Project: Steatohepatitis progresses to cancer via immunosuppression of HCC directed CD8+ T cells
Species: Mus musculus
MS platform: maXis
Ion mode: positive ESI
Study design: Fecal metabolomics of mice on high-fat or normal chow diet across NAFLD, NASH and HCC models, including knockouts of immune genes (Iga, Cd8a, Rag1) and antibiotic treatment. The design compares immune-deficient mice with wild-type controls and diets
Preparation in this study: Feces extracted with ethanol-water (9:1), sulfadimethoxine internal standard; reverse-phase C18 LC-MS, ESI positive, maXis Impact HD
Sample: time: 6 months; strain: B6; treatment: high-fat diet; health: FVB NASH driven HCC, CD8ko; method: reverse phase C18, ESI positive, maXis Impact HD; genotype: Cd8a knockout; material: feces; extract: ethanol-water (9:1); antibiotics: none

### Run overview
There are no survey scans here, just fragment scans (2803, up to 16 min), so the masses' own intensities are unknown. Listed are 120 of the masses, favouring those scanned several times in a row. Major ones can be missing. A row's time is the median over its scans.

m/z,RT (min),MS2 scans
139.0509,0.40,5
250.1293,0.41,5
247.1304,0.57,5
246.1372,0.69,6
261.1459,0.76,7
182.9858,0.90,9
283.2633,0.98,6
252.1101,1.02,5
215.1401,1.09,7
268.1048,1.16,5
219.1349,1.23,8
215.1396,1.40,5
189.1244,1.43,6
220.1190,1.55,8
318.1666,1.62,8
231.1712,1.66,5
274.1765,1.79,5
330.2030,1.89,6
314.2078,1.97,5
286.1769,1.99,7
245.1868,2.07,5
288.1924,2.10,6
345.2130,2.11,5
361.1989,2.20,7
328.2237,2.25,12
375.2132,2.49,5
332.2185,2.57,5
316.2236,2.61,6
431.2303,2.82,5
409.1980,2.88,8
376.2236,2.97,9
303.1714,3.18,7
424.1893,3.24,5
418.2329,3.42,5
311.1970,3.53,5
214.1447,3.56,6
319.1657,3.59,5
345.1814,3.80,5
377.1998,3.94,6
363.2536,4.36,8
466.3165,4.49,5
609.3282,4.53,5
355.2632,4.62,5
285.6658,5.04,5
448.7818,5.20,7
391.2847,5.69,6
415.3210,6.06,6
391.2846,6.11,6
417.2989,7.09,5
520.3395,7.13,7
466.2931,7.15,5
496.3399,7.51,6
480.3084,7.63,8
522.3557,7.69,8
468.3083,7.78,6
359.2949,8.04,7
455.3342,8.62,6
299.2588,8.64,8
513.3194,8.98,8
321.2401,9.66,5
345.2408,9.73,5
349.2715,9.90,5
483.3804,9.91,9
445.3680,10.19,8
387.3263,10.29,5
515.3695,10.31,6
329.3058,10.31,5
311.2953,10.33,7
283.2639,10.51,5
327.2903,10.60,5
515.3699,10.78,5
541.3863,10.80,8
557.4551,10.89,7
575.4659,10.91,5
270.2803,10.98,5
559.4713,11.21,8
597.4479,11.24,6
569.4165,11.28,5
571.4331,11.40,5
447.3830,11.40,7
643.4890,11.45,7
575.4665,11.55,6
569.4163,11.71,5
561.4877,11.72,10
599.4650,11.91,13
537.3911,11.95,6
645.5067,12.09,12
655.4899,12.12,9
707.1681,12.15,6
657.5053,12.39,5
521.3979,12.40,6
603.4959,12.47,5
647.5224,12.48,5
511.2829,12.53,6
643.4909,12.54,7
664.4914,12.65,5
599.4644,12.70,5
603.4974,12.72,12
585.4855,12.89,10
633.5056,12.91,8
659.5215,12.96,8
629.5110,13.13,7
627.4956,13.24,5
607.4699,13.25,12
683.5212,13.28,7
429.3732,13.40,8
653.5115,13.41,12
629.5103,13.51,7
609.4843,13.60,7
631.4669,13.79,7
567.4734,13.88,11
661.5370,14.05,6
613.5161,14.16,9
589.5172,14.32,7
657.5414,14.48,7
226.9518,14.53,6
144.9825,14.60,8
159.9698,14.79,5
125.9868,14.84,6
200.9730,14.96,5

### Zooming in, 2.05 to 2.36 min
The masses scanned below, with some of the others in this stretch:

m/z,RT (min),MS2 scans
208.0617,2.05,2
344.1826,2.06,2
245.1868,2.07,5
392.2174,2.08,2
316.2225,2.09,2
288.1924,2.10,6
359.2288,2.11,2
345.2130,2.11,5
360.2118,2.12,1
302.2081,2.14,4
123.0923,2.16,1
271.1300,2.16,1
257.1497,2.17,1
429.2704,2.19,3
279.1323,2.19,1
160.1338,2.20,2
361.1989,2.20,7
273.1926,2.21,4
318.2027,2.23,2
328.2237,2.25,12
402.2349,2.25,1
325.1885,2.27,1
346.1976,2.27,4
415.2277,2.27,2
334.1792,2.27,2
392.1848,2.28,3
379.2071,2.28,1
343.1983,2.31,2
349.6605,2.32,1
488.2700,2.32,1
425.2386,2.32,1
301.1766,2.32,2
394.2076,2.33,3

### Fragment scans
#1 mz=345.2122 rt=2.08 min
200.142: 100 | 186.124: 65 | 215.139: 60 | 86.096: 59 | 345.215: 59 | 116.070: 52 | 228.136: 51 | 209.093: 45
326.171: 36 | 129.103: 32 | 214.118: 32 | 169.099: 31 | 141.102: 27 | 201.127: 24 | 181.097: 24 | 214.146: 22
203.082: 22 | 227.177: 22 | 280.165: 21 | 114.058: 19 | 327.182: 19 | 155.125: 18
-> C15H29N4O5+; most likely C15H28N4O5 as [M+H]+. No structure assigned. A better scan would help confirm this. Confidence 0.87.
Candidates for C15H28N4O5 [M+H]+, with the chance of each:
  12% Ile-Asn-Val, CCC(C)C(N)C(=O)NC(CC(N)=O)C(=O)NC(C(=O)O)C(C)C
  7% Leu-Asn-Val, CC(C)CC(N)C(=O)NC(CC(N)=O)C(=O)NC(C(=O)O)C(C)C
  81% none of these
Annotated peaks:
  m/z 345.215 C15H29N4O5+ (precursor)
  m/z 280.165 C14H22N3O3+
  m/z 228.136 C10H18N3O3+ (C5H11NO2 lost)
  m/z 227.177 C12H23N2O2+ (C3H6N2O3 lost)
  m/z 215.139 C10H19N2O3+ (C5H10N2O2 lost)
  m/z 214.146 C11H20NO3+ (C4H9N3O2 lost)
  m/z 214.118 C9H16N3O3+ (C6H13NO2 lost)
  m/z 186.124 C8H16N3O2+ (C7H13NO3 lost)
  m/z 181.097 C9H13N2O2+ (C6H16N2O3 lost)
  m/z 169.099 C8H13N2O2+ (C7H16N2O3 lost)
  m/z 141.102 C7H13N2O+
  m/z 129.103 C6H13N2O+
  m/z 116.070 C5H10NO2+
  m/z 86.096 C5H12N+

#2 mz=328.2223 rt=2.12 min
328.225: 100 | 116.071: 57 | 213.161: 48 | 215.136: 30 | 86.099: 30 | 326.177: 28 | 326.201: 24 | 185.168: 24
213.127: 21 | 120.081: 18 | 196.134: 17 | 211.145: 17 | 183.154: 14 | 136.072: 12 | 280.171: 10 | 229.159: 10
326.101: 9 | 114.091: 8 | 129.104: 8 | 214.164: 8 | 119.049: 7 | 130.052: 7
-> Ion formula probably C16H30N3O4+. Confidence 0.68.
Candidates for C16H29N3O4 [M+H]+, with the chance of each:
  14% Ile-Val-Pro, CCC(C)C(N)C(=O)NC(C(=O)N1CCCC1C(=O)O)C(C)C
  11% Leu-Val-Pro, CC(C)CC(N)C(=O)NC(C(=O)N1CCCC1C(=O)O)C(C)C
  10% Val-Ile-Pro, CCC(C)C(NC(=O)C(N)C(C)C)C(=O)N1CCCC1C(=O)O
  9% Val-Leu-Pro, CC(C)CC(NC(=O)C(N)C(C)C)C(=O)N1CCCC1C(=O)O
  56% none of these
Annotated peaks:
  m/z 328.225 C16H30N3O4+ (precursor)
  m/z 213.161 C11H21N2O2+ (C5H9NO2 lost)
  m/z 211.145 C11H19N2O2+ (C5H11NO2 lost)
  m/z 196.134 C11H18NO2+ (C5H12N2O2 lost)
  m/z 136.072 C3H10N3O3+ (C13H20O lost)
  m/z 129.104 C6H13N2O+ (C10H17NO3 lost)
  m/z 120.081 C8H10N+
  m/z 119.049 C8H7O+
  m/z 116.071 C5H10NO2+
  m/z 114.091 C6H12NO+

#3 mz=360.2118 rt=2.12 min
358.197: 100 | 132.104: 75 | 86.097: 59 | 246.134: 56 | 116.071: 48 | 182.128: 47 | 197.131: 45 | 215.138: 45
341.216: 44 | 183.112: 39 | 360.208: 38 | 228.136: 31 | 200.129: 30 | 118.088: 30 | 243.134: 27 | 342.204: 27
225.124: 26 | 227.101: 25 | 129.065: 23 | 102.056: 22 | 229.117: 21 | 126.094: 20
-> C16H30N3O6+; most likely C16H29N3O6 as [M+H]+. No structure assigned. A better scan would help confirm this. Confidence 0.90.
Annotated peaks:
  m/z 342.204 C16H28N3O5+ (H2O lost)
  m/z 246.134 C11H20NO5+ (C5H10N2O lost)
  m/z 243.134 C11H19N2O4+ (C5H11NO2 lost)
  m/z 228.136 C10H18N3O3+ (C6H12O3 lost)
  m/z 225.124 C11H17N2O3+ (C5H13NO3 lost)
  m/z 215.138 C10H19N2O3+ (C6H11NO3 lost)
  m/z 200.129 C10H18NO3+ (C6H12N2O3 lost)
  m/z 197.131 C10H17N2O2+ (C6H13NO4 lost)
  m/z 183.112 C9H15N2O2+ (C7H15NO4 lost)
  m/z 182.128 C9H16N3O+ (C7H14O5 lost)
  m/z 132.104 C6H14NO2+
  m/z 129.065 C5H9N2O2+
  m/z 118.088 C5H12NO2+
  m/z 116.071 C5H10NO2+
  m/z 102.056 C4H8NO2+
  m/z 86.097 C5H12N+

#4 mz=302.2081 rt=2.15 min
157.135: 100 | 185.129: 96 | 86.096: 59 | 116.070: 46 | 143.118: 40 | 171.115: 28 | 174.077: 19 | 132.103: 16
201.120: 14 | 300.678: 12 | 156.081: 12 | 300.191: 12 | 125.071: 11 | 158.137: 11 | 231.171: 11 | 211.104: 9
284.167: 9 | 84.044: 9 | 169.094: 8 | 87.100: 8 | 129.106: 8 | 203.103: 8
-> C14H28N3O4+; most likely C14H27N3O4 as [M+H]+. No structure assigned. Confidence 0.89.
Candidates for C14H27N3O4 [M+H]+, with the chance of each:
  6% Ala-Ile-Val, CCC(C)C(NC(=O)C(C)N)C(=O)NC(C(=O)O)C(C)C
  4% Ala-Leu-Val, CC(C)CC(NC(=O)C(C)N)C(=O)NC(C(=O)O)C(C)C
  90% none of these
Annotated peaks:
  m/z 231.171 C11H23N2O3+ (C3H5NO lost)
  m/z 203.103 C8H15N2O4+ (C6H13N lost)
  m/z 185.129 C9H17N2O2+ (C5H11NO2 lost)
  m/z 174.077 C7H12NO4+ (C7H16N2 lost)
  m/z 171.115 C8H15N2O2+ (C6H13NO2 lost)
  m/z 157.135 C8H17N2O+ (C6H11NO3 lost)
  m/z 156.081 C11H10N+
  m/z 143.118 C7H15N2O+ (C7H13NO3 lost)
  m/z 132.103 C6H14NO2+ (C8H14N2O2 lost)
  m/z 125.071 C6H9N2O+ (C8H19NO3 lost)
  m/z 116.070 C5H10NO2+ (C9H18N2O2 lost)
  m/z 86.096 C5H12N+
  m/z 84.044 C4H6NO+

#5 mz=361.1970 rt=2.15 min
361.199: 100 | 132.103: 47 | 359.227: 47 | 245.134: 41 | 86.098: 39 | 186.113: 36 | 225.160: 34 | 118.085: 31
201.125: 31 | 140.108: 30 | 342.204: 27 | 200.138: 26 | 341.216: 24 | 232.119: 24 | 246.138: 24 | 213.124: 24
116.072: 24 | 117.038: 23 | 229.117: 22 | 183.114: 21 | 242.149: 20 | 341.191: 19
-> Ion formula probably C16H29N2O7+. A better scan would help confirm this. Confidence 0.71.
Annotated peaks:
  m/z 361.199 C16H29N2O7+ (precursor)
  m/z 232.119 C10H18NO5+ (C6H11NO2 lost)
  m/z 225.160 C12H21N2O2+ (C4H8O5 lost)
  m/z 213.124 C10H17N2O3+ (C6H12O4 lost)
  m/z 201.125 C9H17N2O3+ (C7H12O4 lost)
  m/z 186.113 C9H16NO3+ (C7H13NO4 lost)
  m/z 183.114 C9H15N2O2+ (C7H14O5 lost)
  m/z 140.108 C8H14NO+
  m/z 132.103 C6H14NO2+
  m/z 118.085 C5H12NO2+
  m/z 116.072 C5H10NO2+
  m/z 86.098 C5H12N+

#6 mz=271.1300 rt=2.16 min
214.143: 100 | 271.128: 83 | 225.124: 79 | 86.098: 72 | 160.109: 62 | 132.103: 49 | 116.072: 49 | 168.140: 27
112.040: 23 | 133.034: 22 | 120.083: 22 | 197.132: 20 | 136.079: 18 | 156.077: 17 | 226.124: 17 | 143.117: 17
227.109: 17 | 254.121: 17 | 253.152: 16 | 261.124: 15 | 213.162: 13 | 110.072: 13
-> Ion formula probably C12H19N2O5+. Another ion of the same compound would help confirm this. Confidence 0.75.
Annotated peaks:
  m/z 271.128 C12H19N2O5+ (precursor)
  m/z 225.124 C11H17N2O3+ (CH2O2 lost)
  m/z 168.140 C10H18NO+ (C2HNO4 lost)
  m/z 143.117 C7H15N2O+ (C5H4O4 lost)
  m/z 132.103 C6H14NO2+ (C6H5NO3 lost)
  m/z 116.072 C5H10NO2+ (C7H9NO3 lost)
  m/z 112.040 C5H6NO2+ (C7H13NO3 lost)
  m/z 86.098 C5H12N+ (C7H7NO5 lost)

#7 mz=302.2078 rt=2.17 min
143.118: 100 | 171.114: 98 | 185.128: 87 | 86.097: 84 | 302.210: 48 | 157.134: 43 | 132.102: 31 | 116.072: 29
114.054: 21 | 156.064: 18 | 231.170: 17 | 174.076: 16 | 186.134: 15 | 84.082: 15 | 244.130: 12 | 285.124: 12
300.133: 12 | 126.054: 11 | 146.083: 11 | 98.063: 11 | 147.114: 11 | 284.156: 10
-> C14H28N3O4+; most likely C14H27N3O4 as [M+H]+. No structure assigned. A better scan would help confirm this. Confidence 0.75.
Candidates for C14H27N3O4 [M+H]+, with the chance of each:
  10% Gly-Leu-Ile, CCC(C)C(NC(=O)C(CC(C)C)NC(=O)CN)C(=O)O
  9% Gly-Ile-Leu, CCC(C)C(NC(=O)CN)C(=O)NC(CC(C)C)C(=O)O
  7% Gly-Ile-Ile, CCC(C)C(NC(=O)C(NC(=O)CN)C(C)CC)C(=O)O
  5% Gly-Leu-Leu, CC(C)CC(NC(=O)C(CC(C)C)NC(=O)CN)C(=O)O
  4% Ala-Val-Leu, CC(C)CC(NC(=O)C(NC(=O)C(C)N)C(C)C)C(=O)O
  65% none of these
Annotated peaks:
  m/z 302.210 C14H28N3O4+ (precursor)
  m/z 244.130 C10H18N3O4+ (C4H10 lost)
  m/z 231.170 C11H23N2O3+ (C3H5NO lost)
  m/z 185.128 C9H17N2O2+ (C5H11NO2 lost)
  m/z 174.076 C7H12NO4+ (C7H16N2 lost)
  m/z 171.114 C8H15N2O2+ (C6H13NO2 lost)
  m/z 157.134 C8H17N2O+ (C6H11NO3 lost)
  m/z 147.114 C6H15N2O2+ (C8H13NO2 lost)
  m/z 146.083 C6H12NO3+ (C8H16N2O lost)
  m/z 143.118 C7H15N2O+ (C7H13NO3 lost)
  m/z 132.102 C6H14NO2+ (C8H14N2O2 lost)
  m/z 126.054 C6H8NO2+ (C8H20N2O2 lost)
  m/z 116.072 C5H10NO2+ (C9H18N2O2 lost)
  m/z 114.054 C5H8NO2+ (C9H20N2O2 lost)
  m/z 86.097 C5H12N+
  m/z 84.082 C5H10N+

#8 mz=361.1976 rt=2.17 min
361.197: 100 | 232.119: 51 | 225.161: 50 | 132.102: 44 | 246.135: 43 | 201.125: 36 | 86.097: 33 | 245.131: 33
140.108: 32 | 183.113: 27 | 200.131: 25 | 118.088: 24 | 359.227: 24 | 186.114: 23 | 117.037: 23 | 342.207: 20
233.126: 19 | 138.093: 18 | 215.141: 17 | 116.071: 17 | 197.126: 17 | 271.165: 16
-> Ion formula probably C16H29N2O7+. A better scan would help confirm this. Confidence 0.72.
Annotated peaks:
  m/z 361.197 C16H29N2O7+ (precursor)
  m/z 271.165 C13H23N2O4+ (C3H6O3 lost)
  m/z 246.135 C11H20NO5+ (C5H9NO2 lost)
  m/z 245.131 C14H17N2O2+
  m/z 232.119 C10H18NO5+ (C6H11NO2 lost)
  m/z 225.161 C12H21N2O2+ (C4H8O5 lost)
  m/z 215.141 C10H19N2O3+ (C6H10O4 lost)
  m/z 201.125 C9H17N2O3+ (C7H12O4 lost)
  m/z 186.114 C9H16NO3+ (C7H13NO4 lost)
  m/z 183.113 C9H15N2O2+ (C7H14O5 lost)
  m/z 140.108 C8H14NO+
  m/z 138.093 C8H12NO+
  m/z 132.102 C6H14NO2+
  m/z 118.088 C5H12NO2+
  m/z 116.071 C5H10NO2+
  m/z 86.097 C5H12N+

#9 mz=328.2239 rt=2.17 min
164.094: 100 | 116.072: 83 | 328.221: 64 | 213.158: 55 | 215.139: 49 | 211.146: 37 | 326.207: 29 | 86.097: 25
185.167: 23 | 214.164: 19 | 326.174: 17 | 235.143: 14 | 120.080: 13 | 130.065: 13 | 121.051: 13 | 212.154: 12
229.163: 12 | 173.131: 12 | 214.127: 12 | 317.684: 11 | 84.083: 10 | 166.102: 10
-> Ion formula probably C16H30N3O4+. A better scan would help confirm this. Confidence 0.86.
Candidates for C16H29N3O4 [M+H]+, with the chance of each:
  11% Ile-Val-Pro, CCC(C)C(N)C(=O)NC(C(=O)N1CCCC1C(=O)O)C(C)C
  9% Leu-Val-Pro, CC(C)CC(N)C(=O)NC(C(=O)N1CCCC1C(=O)O)C(C)C
  6% Val-Ile-Pro, CCC(C)C(NC(=O)C(N)C(C)C)C(=O)N1CCCC1C(=O)O
  5% Val-Leu-Pro, CC(C)CC(NC(=O)C(N)C(C)C)C(=O)N1CCCC1C(=O)O
  69% none of these
Annotated peaks:
  m/z 328.221 C16H30N3O4+ (precursor)
  m/z 235.143 C13H19N2O2+
  m/z 215.139 C10H19N2O3+ (C6H11NO lost)
  m/z 211.146 C11H19N2O2+ (C5H11NO2 lost)
  m/z 185.167 C10H21N2O+ (C6H9NO3 lost)
  m/z 173.131 C8H17N2O2+ (C8H13NO2 lost)
  m/z 130.065 C9H8N+
  m/z 121.051 C4H9O4+
  m/z 120.080 C8H10N+
  m/z 116.072 C5H10NO2+
  m/z 86.097 C5H12N+
  m/z 84.083 C5H10N+

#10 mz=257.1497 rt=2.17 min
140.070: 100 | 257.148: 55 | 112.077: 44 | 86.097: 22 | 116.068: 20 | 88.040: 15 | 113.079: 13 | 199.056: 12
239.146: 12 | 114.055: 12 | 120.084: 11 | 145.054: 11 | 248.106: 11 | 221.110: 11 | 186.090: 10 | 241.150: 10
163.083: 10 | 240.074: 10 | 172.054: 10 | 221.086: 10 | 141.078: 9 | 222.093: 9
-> Ion formula probably C12H21N2O4+. A better scan would help confirm this. Confidence 0.86.
Annotated peaks:
  m/z 257.148 C12H21N2O4+ (precursor)
  m/z 140.070 C7H10NO2+ (C5H11NO2 lost)
  m/z 114.055 C5H8NO2+ (C7H13NO2 lost)
  m/z 112.077 C6H10NO+ (C6H11NO3 lost)
  m/z 88.040 C3H6NO2+ (C9H15NO2 lost)
  m/z 86.097 C5H12N+ (C7H9NO4 lost)

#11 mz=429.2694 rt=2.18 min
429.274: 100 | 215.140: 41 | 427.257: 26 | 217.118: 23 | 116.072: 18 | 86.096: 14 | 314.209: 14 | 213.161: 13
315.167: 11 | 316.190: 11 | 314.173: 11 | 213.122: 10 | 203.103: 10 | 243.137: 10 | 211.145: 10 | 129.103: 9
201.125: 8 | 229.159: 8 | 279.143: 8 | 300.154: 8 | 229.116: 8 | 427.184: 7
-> Ion formula probably C20H37N4O6+. Confidence 0.88. Likely class: Polypeptides. A better scan would help confirm this.
Annotated peaks:
  m/z 429.274 C20H37N4O6+ (precursor)
  m/z 315.167 C13H23N4O5+ (C7H14O lost)
  m/z 314.209 C15H28N3O4+ (C5H9NO2 lost)
  m/z 314.173 C14H24N3O5+ (C6H13NO lost)
  m/z 300.154 C13H22N3O5+ (C7H15NO lost)
  m/z 243.137 C11H19N2O4+ (C9H18N2O2 lost)
  m/z 229.159 C16H21O+
  m/z 229.116 C5H17N4O6+
  m/z 217.118 C9H17N2O4+
  m/z 215.140 C10H19N2O3+
  m/z 213.161 C11H21N2O2+
  m/z 211.145 C11H19N2O2+
  m/z 203.103 C8H15N2O4+
  m/z 201.125 C9H17N2O3+
  m/z 129.103 C6H13N2O+
  m/z 116.072 C5H10NO2+
  m/z 86.096 C5H12N+

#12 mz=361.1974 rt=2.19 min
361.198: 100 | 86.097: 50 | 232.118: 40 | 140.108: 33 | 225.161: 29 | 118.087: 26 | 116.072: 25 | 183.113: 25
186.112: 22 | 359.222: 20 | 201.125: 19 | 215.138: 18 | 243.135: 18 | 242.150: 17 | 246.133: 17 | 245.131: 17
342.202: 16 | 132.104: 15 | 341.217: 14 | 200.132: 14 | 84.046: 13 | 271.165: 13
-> Ion formula probably C16H29N2O7+. A better scan would help confirm this. Confidence 0.71.
Annotated peaks:
  m/z 361.198 C16H29N2O7+ (precursor)
  m/z 271.165 C13H23N2O4+ (C3H6O3 lost)
  m/z 246.133 C11H20NO5+ (C5H9NO2 lost)
  m/z 245.131 C14H17N2O2+
  m/z 243.135 C11H19N2O4+ (C5H10O3 lost)
  m/z 232.118 C10H18NO5+ (C6H11NO2 lost)
  m/z 225.161 C12H21N2O2+ (C4H8O5 lost)
  m/z 215.138 C10H19N2O3+ (C6H10O4 lost)
  m/z 201.125 C9H17N2O3+ (C7H12O4 lost)
  m/z 186.112 C9H16NO3+ (C7H13NO4 lost)
  m/z 183.113 C9H15N2O2+ (C7H14O5 lost)
  m/z 140.108 C8H14NO+
  m/z 132.104 C6H14NO2+
  m/z 118.087 C5H12NO2+
  m/z 116.072 C5H10NO2+
  m/z 86.097 C5H12N+
  m/z 84.046 C4H6NO+

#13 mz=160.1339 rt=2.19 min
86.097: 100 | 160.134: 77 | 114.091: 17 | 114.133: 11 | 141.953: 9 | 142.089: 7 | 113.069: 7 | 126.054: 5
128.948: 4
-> Ion formula C8H18NO2+; adduct and structure open. A better scan would help confirm this. Confidence 0.98.
Annotated peaks:
  m/z 160.134 C8H18NO2+ (precursor)
  m/z 114.091 C6H12NO+ (C2H6O lost)
  m/z 86.097 C5H12N+ (C3H6O2 lost)

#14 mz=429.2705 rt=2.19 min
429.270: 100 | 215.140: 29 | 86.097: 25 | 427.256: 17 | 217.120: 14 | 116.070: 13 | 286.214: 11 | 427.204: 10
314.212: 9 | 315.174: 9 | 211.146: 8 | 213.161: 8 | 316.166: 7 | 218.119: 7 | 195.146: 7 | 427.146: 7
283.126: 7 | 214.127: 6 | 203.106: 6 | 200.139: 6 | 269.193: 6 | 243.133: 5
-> Ion formula C20H37N4O6+; adduct and structure open. Confidence 0.94. Likely class: Polypeptides. A better scan would help confirm this.
Annotated peaks:
  m/z 429.270 C20H37N4O6+ (precursor)
  m/z 316.166 C17H22N3O3+
  m/z 315.174 C18H23N2O3+
  m/z 286.214 C14H28N3O3+ (C6H9NO3 lost)
  m/z 218.119 C13H16NO2+
  m/z 217.120 C9H17N2O4+
  m/z 215.140 C10H19N2O3+
  m/z 213.161 C11H21N2O2+
  m/z 211.146 C11H19N2O2+
  m/z 200.139 C9H18N3O2+
  m/z 195.146 C6H19N4O3+
  m/z 86.097 C5H12N+

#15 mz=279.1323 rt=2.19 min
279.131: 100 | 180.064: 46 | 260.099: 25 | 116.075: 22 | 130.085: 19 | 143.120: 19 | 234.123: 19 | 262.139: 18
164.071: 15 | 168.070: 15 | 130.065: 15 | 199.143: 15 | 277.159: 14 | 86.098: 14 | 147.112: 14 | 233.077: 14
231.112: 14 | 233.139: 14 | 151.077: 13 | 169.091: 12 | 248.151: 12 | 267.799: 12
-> By mass alone: 147.112 C6H15N2O2+, 86.098 C5H12N+. Commonly read as 86.098 (leucine or isoleucine immonium), though other structures fit.

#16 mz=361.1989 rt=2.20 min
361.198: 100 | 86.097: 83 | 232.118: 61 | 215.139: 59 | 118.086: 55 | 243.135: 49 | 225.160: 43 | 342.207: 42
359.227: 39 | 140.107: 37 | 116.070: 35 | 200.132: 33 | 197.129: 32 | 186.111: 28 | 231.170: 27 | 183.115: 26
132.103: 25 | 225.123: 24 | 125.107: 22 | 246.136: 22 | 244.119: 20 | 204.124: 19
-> Ion formula probably C16H29N2O7+. A better scan would help confirm this. Confidence 0.67.
Annotated peaks:
  m/z 361.198 C16H29N2O7+ (precursor)
  m/z 246.136 C11H20NO5+ (C5H9NO2 lost)
  m/z 244.119 C11H18NO5+ (C5H11NO2 lost)
  m/z 243.135 C11H19N2O4+ (C5H10O3 lost)
  m/z 232.118 C10H18NO5+ (C6H11NO2 lost)
  m/z 231.170 C11H23N2O3+ (C5H6O4 lost)
  m/z 225.160 C12H21N2O2+ (C4H8O5 lost)
  m/z 225.123 C11H17N2O3+ (C5H12O4 lost)
  m/z 215.139 C10H19N2O3+ (C6H10O4 lost)
  m/z 204.124 C9H18NO4+ (C7H11NO3 lost)
  m/z 197.129 C10H17N2O2+ (C6H12O5 lost)
  m/z 183.115 C9H15N2O2+ (C7H14O5 lost)
  m/z 140.107 C8H14NO+
  m/z 132.103 C6H14NO2+
  m/z 125.107 C7H13N2+
  m/z 118.086 C5H12NO2+
  m/z 116.070 C5H10NO2+
  m/z 86.097 C5H12N+

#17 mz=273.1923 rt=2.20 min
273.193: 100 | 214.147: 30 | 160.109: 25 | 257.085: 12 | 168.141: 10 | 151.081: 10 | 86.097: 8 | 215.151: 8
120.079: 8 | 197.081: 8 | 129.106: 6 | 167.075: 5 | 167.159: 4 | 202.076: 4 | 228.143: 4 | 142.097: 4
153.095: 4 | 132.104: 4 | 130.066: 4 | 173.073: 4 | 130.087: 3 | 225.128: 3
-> Ion formula C12H25N4O3+; adduct and structure open. A better scan would help confirm this.

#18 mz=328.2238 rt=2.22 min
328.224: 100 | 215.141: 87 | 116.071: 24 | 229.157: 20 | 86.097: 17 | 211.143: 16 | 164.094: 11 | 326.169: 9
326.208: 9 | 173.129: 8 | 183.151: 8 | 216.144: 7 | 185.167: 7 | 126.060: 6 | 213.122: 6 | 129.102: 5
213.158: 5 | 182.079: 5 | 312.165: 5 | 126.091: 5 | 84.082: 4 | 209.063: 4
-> Tentatively Ile-Pro-Val, CCC(C)C(N)C(=O)N1CCCC1C(=O)NC(C(=O)O)C(C)C or a related isomer (C16H29N3O4, [M+H]+). Confidence 0.51.
Candidates for C16H29N3O4 [M+H]+, with the chance of each:
  21% Ile-Pro-Val, CCC(C)C(N)C(=O)N1CCCC1C(=O)NC(C(=O)O)C(C)C
  7% Leu-Pro-Val, CC(C)CC(N)C(=O)N1CCCC1C(=O)NC(C(=O)O)C(C)C
  3% Leu-Val-Pro, CC(C)CC(N)C(=O)NC(C(=O)N1CCCC1C(=O)O)C(C)C
  69% none of these
Annotated peaks:
  m/z 328.224 C16H30N3O4+ (precursor)
  m/z 229.157 C11H21N2O3+ (C5H9NO lost)
  m/z 215.141 C10H19N2O3+ (C6H11NO lost)
  m/z 213.122 C10H17N2O3+ (C6H13NO lost)
  m/z 211.143 C11H19N2O2+ (C5H11NO2 lost)
  m/z 185.167 C10H21N2O+ (C6H9NO3 lost)
  m/z 183.151 C10H19N2O+ (C6H11NO3 lost)
  m/z 173.129 C8H17N2O2+ (C8H13NO2 lost)
  m/z 164.094 C6H14NO4+ (C10H16N2 lost)
  m/z 129.102 C6H13N2O+ (C10H17NO3 lost)
  m/z 126.091 C7H12NO+
  m/z 116.071 C5H10NO2+
  m/z 86.097 C5H12N+
  m/z 84.082 C5H10N+

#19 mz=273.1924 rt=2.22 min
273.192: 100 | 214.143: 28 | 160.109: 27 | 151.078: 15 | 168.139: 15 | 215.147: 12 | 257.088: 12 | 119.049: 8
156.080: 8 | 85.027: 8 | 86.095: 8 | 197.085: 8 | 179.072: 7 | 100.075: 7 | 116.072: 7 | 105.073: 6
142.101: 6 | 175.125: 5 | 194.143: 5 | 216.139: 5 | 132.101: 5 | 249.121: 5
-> C12H25N4O3+; most likely C12H24N4O3 as [M+H]+. No structure assigned. Confidence 0.93. Likely class: Carboxylic acids and derivatives. A better scan would help confirm this.
Candidates for C12H24N4O3 [M+H]+, with the chance of each:
  11% CCC(C)C(NC(=O)CCCCNC(=N)N)C(=O)O (in silico)
  7% CC(C)CC(NC(=O)CCCCNC(=N)N)C(=O)O (in silico)
  82% none of these
Annotated peaks:
  m/z 273.192 C12H25N4O3+ (precursor)
  m/z 214.143 C11H20NO3+ (CH5N3 lost)
  m/z 175.125 C11H15N2+
  m/z 168.139 C10H18NO+ (C2H7N3O2 lost)
  m/z 160.109 C6H14N3O2+ (C6H11NO lost)
  m/z 119.049 C8H7O+
  m/z 116.072 C5H10NO2+ (C7H15N3O lost)
  m/z 86.095 C5H12N+ (C7H13N3O3 lost)

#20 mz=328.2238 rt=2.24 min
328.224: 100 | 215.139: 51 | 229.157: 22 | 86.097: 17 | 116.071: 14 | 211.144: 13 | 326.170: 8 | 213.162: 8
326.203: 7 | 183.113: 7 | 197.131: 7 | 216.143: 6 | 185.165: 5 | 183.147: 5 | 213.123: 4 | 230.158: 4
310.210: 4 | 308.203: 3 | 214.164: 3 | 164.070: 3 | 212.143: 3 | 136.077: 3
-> Tentatively Ile-Pro-Val, CCC(C)C(N)C(=O)N1CCCC1C(=O)NC(C(=O)O)C(C)C or a related isomer (C16H29N3O4, [M+H]+). Confidence 0.51.
Candidates for C16H29N3O4 [M+H]+, with the chance of each:
  14% Ile-Pro-Val, CCC(C)C(N)C(=O)N1CCCC1C(=O)NC(C(=O)O)C(C)C
  6% Leu-Pro-Val, CC(C)CC(N)C(=O)N1CCCC1C(=O)NC(C(=O)O)C(C)C
  3% Leu-Val-Pro, CC(C)CC(N)C(=O)NC(C(=O)N1CCCC1C(=O)O)C(C)C
  77% none of these
Annotated peaks:
  m/z 328.224 C16H30N3O4+ (precursor)
  m/z 229.157 C11H21N2O3+ (C5H9NO lost)
  m/z 215.139 C10H19N2O3+ (C6H11NO lost)
  m/z 213.162 C11H21N2O2+ (C5H9NO2 lost)
  m/z 213.123 C10H17N2O3+ (C6H13NO lost)
  m/z 212.143 C15H18N+
  m/z 211.144 C11H19N2O2+ (C5H11NO2 lost)
  m/z 197.131 C10H17N2O2+ (C6H13NO2 lost)
  m/z 185.165 C10H21N2O+ (C6H9NO3 lost)
  m/z 183.113 C9H15N2O2+ (C7H15NO2 lost)
  m/z 164.070 C9H10NO2+
  m/z 136.077 C8H10NO+ (C8H20N2O3 lost)
  m/z 116.071 C5H10NO2+
  m/z 86.097 C5H12N+

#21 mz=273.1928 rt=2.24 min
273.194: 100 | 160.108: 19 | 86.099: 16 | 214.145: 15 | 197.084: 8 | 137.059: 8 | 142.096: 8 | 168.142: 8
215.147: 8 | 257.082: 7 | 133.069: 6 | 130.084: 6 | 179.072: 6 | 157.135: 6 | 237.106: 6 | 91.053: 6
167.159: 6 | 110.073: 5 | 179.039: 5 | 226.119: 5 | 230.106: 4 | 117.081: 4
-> Ion formula C12H25N4O3+; adduct and structure open. A better scan would help confirm this.

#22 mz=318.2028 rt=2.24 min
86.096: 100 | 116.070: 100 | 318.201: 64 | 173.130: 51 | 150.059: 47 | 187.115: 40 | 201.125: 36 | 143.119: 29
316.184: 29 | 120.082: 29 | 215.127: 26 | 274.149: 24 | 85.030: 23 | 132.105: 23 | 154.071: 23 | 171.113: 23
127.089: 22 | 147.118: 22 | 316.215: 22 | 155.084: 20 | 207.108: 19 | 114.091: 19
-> C14H28N3O5+; most likely C14H27N3O5 as [M+H]+. No structure assigned. A better scan would help confirm this. Confidence 0.92.
Annotated peaks:
  m/z 318.201 C14H28N3O5+ (precursor)
  m/z 201.125 C9H17N2O3+ (C5H11NO2 lost)
  m/z 173.130 C8H17N2O2+ (C6H11NO3 lost)
  m/z 171.113 C8H15N2O2+ (C6H13NO3 lost)
  m/z 154.071 C4H12NO5+ (C10H16N2 lost)
  m/z 147.118 C11H15+
  m/z 143.119 C7H15N2O+ (C7H13NO4 lost)
  m/z 120.082 C8H10N+
  m/z 116.070 C5H10NO2+
  m/z 114.091 C6H12NO+
  m/z 86.096 C5H12N+
  m/z 85.030 C4H5O2+

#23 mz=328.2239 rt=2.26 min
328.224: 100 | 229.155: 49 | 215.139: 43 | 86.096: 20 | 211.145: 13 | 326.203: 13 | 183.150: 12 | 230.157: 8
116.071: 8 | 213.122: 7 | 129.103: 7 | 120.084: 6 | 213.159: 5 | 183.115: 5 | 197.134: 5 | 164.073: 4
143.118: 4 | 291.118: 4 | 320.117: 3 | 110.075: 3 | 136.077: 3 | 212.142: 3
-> C16H30N3O4+; most likely C16H29N3O4 as [M+H]+. No structure assigned. Confidence 0.95.
Candidates for C16H29N3O4 [M+H]+, with the chance of each:
  24% CCC(C)C(NC(=O)C1CCCN1C(=O)C(N)C(C)C)C(=O)O
  17% Diprotin B, CC(C)CC(NC(=O)C1CCCN1C(=O)C(N)C(C)C)C(=O)O
  7% Ile-Pro-Val, CCC(C)C(N)C(=O)N1CCCC1C(=O)NC(C(=O)O)C(C)C
  52% none of these
Annotated peaks:
  m/z 328.224 C16H30N3O4+ (precursor)
  m/z 229.155 C11H21N2O3+ (C5H9NO lost)
  m/z 215.139 C10H19N2O3+ (C6H11NO lost)
  m/z 213.159 C11H21N2O2+ (C5H9NO2 lost)
  m/z 213.122 C10H17N2O3+ (C6H13NO lost)
  m/z 211.145 C11H19N2O2+ (C5H11NO2 lost)
  m/z 197.134 C15H17+
  m/z 183.150 C10H19N2O+ (C6H11NO3 lost)
  m/z 183.115 C9H15N2O2+ (C7H15NO2 lost)
  m/z 143.118 C7H15N2O+ (C9H15NO3 lost)
  m/z 136.077 C8H10NO+ (C8H20N2O3 lost)
  m/z 129.103 C6H13N2O+ (C10H17NO3 lost)
  m/z 116.071 C5H10NO2+
  m/z 86.096 C5H12N+

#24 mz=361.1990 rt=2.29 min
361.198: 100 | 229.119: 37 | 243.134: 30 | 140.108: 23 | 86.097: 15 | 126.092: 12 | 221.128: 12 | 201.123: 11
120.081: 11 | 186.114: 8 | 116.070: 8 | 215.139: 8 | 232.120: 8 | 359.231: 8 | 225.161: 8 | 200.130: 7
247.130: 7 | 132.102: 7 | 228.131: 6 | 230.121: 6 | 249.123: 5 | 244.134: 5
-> Ranked ion formulas (unconfirmed): C16H29N2O7+ 0.46. Precursor loses C6H10O4 to 215.139. By mass alone: 116.070 C5H10NO2+, 86.097 C5H12N+. Commonly read as 86.097 (leucine or isoleucine immonium), though other structures fit.

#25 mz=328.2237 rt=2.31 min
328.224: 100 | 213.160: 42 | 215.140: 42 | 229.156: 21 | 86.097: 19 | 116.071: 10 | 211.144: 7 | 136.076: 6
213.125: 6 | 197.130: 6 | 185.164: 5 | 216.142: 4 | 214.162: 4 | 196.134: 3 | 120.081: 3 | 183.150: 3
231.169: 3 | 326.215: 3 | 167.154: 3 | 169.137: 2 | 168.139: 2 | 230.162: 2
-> Tentatively Ile-Pro-Val, CCC(C)C(N)C(=O)N1CCCC1C(=O)NC(C(=O)O)C(C)C or a related isomer (C16H29N3O4, [M+H]+). Confidence 0.51.
Candidates for C16H29N3O4 [M+H]+, with the chance of each:
  14% Ile-Pro-Val, CCC(C)C(N)C(=O)N1CCCC1C(=O)NC(C(=O)O)C(C)C
  6% Leu-Pro-Val, CC(C)CC(N)C(=O)N1CCCC1C(=O)NC(C(=O)O)C(C)C
  3% Leu-Val-Pro, CC(C)CC(N)C(=O)NC(C(=O)N1CCCC1C(=O)O)C(C)C
  77% none of these
Annotated peaks:
  m/z 328.224 C16H30N3O4+ (precursor)
  m/z 231.169 C11H23N2O3+ (C5H7NO lost)
  m/z 229.156 C11H21N2O3+ (C5H9NO lost)
  m/z 215.140 C10H19N2O3+ (C6H11NO lost)
  m/z 213.160 C11H21N2O2+ (C5H9NO2 lost)
  m/z 213.125 C10H17N2O3+ (C6H13NO lost)
  m/z 211.144 C11H19N2O2+ (C5H11NO2 lost)
  m/z 197.130 C10H17N2O2+ (C6H13NO2 lost)
  m/z 196.134 C11H18NO2+ (C5H12N2O2 lost)
  m/z 185.164 C10H21N2O+ (C6H9NO3 lost)
  m/z 183.150 C10H19N2O+ (C6H11NO3 lost)
  m/z 168.139 C10H18NO+ (C6H12N2O3 lost)
  m/z 167.154 C10H19N2+ (C6H11NO4 lost)
  m/z 136.076 C8H10NO+ (C8H20N2O3 lost)
  m/z 120.081 C8H10N+
  m/z 116.071 C5H10NO2+
  m/z 86.097 C5H12N+

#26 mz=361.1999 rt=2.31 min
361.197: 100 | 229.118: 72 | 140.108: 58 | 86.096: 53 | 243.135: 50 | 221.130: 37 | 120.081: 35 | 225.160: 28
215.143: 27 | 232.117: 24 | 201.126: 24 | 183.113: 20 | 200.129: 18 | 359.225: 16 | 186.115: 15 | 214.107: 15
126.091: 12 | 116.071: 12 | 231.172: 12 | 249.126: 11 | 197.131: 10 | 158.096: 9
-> Ranked ion formulas (unconfirmed): C16H29N2O7+ 0.19. Precursor loses C6H10O4 to 215.143. By mass alone: 116.071 C5H10NO2+, 86.096 C5H12N+. Commonly read as 86.096 (leucine or isoleucine immonium), though other structures fit.

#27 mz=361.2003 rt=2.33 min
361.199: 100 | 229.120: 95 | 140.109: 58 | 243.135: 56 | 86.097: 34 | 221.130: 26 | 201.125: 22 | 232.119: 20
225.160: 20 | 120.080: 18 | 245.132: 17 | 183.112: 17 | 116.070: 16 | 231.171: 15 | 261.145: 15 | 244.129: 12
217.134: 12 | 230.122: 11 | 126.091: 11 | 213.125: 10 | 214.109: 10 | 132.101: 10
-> By mass alone: 116.070 C5H10NO2+, 86.097 C5H12N+. Commonly read as 86.097 (leucine or isoleucine immonium), though other structures fit.

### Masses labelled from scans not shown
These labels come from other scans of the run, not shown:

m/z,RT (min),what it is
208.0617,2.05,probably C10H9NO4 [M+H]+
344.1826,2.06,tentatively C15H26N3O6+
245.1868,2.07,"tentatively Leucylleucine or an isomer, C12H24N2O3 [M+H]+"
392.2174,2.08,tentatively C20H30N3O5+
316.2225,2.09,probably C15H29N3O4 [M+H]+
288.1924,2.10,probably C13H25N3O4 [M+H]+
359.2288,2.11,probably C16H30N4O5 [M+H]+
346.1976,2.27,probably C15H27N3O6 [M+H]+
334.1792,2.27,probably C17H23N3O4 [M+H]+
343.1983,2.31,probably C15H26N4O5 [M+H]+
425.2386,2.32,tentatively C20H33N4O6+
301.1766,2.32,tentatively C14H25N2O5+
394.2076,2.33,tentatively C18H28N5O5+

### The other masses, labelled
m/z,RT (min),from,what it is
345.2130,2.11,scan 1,probably C15H28N4O5 [M+H]+
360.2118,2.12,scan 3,probably C16H29N3O6 [M+H]+
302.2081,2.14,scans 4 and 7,probably C14H27N3O4 [M+H]+
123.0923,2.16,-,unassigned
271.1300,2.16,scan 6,tentatively C12H19N2O5+
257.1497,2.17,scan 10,tentatively C12H21N2O4+
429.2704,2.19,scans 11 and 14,tentatively C20H37N4O6+
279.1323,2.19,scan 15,unassigned
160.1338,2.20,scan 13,probably C8H18NO2+
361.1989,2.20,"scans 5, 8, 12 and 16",tentatively C16H29N2O7+
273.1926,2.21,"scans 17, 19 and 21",probably C12H24N4O3 [M+H]+
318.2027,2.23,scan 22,probably C14H27N3O5 [M+H]+
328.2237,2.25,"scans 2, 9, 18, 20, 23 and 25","tentatively Ile-Pro-Val or an isomer, C16H29N3O4 [M+H]+"
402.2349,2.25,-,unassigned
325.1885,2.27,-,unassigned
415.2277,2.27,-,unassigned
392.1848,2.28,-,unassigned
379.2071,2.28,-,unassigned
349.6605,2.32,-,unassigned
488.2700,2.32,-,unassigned